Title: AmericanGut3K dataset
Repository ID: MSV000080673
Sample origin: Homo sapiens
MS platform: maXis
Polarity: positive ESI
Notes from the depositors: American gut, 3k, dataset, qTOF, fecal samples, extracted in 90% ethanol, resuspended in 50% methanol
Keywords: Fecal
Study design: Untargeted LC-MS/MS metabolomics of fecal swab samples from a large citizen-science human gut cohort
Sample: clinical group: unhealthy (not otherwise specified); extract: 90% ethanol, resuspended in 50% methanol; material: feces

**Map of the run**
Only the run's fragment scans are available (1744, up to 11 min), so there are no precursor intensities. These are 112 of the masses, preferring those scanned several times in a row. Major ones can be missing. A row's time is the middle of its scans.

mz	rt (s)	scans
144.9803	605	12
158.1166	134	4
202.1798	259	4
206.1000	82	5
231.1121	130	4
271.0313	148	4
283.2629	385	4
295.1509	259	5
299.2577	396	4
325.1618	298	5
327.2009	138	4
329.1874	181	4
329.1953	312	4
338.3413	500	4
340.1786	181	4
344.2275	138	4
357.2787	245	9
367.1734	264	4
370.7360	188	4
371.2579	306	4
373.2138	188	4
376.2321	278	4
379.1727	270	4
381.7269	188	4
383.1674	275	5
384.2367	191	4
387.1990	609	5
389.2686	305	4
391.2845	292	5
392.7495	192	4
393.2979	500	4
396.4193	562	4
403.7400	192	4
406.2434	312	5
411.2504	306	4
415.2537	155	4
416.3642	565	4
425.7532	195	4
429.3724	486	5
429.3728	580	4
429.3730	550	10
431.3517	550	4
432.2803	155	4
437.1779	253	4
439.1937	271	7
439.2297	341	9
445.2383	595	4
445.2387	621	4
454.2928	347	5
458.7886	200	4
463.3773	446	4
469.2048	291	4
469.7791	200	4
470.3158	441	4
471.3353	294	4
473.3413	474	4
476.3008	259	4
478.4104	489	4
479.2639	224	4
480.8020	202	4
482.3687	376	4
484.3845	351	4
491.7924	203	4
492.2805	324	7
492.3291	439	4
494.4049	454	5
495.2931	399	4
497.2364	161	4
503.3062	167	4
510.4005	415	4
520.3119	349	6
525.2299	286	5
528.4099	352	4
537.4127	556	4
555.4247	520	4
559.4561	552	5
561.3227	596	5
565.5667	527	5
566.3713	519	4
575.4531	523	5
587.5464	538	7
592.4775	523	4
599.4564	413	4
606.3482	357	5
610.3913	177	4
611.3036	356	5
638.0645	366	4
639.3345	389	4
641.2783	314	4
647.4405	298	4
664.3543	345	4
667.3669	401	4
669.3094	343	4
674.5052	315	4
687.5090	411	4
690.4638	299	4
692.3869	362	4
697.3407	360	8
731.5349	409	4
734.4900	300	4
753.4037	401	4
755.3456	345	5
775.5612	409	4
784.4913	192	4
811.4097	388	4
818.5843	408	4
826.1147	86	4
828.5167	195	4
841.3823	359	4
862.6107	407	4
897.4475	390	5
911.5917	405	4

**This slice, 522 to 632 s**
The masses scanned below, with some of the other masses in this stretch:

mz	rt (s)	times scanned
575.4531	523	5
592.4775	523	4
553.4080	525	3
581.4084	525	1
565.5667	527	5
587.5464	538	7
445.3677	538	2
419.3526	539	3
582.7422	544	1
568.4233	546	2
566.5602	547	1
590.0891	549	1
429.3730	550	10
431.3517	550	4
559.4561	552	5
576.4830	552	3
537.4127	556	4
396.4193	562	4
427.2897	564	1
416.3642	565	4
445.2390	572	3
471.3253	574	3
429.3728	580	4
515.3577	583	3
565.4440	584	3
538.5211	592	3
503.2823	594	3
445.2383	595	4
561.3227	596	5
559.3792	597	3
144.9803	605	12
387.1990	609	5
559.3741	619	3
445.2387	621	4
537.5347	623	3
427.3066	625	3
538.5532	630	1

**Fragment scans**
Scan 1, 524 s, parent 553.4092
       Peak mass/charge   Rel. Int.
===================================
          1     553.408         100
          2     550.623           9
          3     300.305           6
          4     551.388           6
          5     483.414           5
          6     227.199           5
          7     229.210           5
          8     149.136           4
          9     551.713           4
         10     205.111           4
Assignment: Best ion formula, uncertain: C30H58NaO7+. This ion alone may not settle the call.

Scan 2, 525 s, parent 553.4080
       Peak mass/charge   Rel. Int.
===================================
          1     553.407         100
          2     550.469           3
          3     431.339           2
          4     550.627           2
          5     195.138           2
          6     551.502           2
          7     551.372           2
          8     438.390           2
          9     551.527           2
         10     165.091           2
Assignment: Best ion formula, uncertain: C30H58NaO7+. This ion alone may not settle the call.

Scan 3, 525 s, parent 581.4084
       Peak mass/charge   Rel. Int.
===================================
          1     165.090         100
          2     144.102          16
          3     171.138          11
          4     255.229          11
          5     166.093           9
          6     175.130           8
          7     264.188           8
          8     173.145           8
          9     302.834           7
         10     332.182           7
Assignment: By mass alone: 171.138 C10H19O2+, 144.102 C7H14NO2+. Formula: undetermined. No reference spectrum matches.

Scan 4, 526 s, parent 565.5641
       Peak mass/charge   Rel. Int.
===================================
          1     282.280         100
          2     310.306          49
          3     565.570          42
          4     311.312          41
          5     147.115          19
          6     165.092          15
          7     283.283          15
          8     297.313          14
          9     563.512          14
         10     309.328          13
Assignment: Composition C36H73N2O2+; not identified further. A better scan would help confirm this.

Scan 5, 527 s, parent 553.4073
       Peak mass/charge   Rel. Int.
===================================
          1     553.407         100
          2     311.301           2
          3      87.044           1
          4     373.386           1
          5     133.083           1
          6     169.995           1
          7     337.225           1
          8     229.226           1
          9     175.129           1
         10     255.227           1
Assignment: Best ion formula, uncertain: C30H58NaO7+. This ion alone may not settle the call.

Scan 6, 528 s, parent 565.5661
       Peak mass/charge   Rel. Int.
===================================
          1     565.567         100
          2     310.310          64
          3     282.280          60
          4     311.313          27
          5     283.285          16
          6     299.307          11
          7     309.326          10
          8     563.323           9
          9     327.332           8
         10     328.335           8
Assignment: [M+H]+ of C36H72N2O2; a weak lead is N-[2-(hexadecanoylamino)ethyl]octadecanamide, CCCCCCCCCCCCCCCCCC(=O)NCCNC(=O)CCCCCCCCCCCCCCC or something close to it. A better scan would help confirm this.
Peak formulas, by exact mass: 282.280: C18H36NO+; 309.326: C20H41N2+; 310.310: C20H40NO+; 565.567: C36H73N2O2+ precursor

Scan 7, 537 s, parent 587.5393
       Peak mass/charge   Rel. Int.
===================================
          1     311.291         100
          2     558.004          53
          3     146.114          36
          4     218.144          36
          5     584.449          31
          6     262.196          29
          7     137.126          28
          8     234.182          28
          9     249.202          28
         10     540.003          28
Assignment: Best ion formula, uncertain: C39H71O3+.

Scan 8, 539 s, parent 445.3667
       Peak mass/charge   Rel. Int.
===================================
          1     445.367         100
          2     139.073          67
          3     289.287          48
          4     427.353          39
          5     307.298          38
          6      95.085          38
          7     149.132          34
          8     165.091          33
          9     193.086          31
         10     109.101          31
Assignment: Composition C29H49O3+; not identified further. A better scan would help confirm this.

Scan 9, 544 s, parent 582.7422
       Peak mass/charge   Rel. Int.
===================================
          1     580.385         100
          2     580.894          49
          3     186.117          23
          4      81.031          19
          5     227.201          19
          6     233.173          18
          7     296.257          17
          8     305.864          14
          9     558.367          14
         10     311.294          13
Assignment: Formula: undetermined. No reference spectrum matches.

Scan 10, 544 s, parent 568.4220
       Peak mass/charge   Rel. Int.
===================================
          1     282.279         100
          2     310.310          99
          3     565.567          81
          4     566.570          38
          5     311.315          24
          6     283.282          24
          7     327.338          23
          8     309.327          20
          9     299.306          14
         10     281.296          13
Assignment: Best ion formula, uncertain: C32H58NO7+. A better scan would help confirm this.

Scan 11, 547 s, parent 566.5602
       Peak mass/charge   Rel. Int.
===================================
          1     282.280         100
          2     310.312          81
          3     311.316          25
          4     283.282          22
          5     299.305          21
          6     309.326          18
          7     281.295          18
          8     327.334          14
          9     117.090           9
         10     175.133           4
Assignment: Candidate ion formulas, none certain: C35H72N3O2+ 0.10. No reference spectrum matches.

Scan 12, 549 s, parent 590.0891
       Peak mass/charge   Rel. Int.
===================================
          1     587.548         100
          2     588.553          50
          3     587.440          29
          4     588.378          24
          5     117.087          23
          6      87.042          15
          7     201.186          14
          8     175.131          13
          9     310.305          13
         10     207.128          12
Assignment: Best ion formula, uncertain: C16H26N5O15P2+.

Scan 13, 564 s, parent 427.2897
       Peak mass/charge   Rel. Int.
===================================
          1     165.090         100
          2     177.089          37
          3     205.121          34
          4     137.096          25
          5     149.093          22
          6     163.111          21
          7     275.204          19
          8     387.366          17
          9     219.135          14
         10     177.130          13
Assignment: Formula: undetermined. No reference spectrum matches.

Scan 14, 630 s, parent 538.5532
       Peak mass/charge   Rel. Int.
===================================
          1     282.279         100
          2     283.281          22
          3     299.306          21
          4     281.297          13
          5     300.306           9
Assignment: Candidate ion formulas, none certain: C35H72NO2+ 0.20. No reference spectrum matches.

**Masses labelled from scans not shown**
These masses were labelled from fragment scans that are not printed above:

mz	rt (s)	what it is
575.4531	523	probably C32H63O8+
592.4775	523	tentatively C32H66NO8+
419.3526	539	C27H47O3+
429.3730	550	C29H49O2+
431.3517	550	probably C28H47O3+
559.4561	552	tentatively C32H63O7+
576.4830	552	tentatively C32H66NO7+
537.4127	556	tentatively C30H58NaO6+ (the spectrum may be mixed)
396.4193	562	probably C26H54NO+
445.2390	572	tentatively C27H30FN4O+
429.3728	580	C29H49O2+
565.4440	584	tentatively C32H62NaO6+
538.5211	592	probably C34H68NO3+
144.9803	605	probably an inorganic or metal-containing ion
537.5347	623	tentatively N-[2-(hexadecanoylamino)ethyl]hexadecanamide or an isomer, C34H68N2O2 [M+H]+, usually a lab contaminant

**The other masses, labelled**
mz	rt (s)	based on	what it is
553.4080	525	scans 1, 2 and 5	tentatively C30H58NaO7+
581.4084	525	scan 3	not assigned
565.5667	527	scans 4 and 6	tentatively N-[2-(hexadecanoylamino)ethyl]octadecanamide or an isomer, C36H72N2O2 [M+H]+, usually a lab contaminant
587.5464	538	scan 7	tentatively C39H71O3+
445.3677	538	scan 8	probably C29H49O3+
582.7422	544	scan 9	not assigned
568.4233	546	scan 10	tentatively C32H58NO7+
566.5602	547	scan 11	not assigned
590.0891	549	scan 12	tentatively C16H26N5O15P2+
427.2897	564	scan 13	not assigned
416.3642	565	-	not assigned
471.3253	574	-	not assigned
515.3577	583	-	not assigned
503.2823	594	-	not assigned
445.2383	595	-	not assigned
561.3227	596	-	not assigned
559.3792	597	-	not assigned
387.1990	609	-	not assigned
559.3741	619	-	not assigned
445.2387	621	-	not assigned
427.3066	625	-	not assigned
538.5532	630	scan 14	not assigned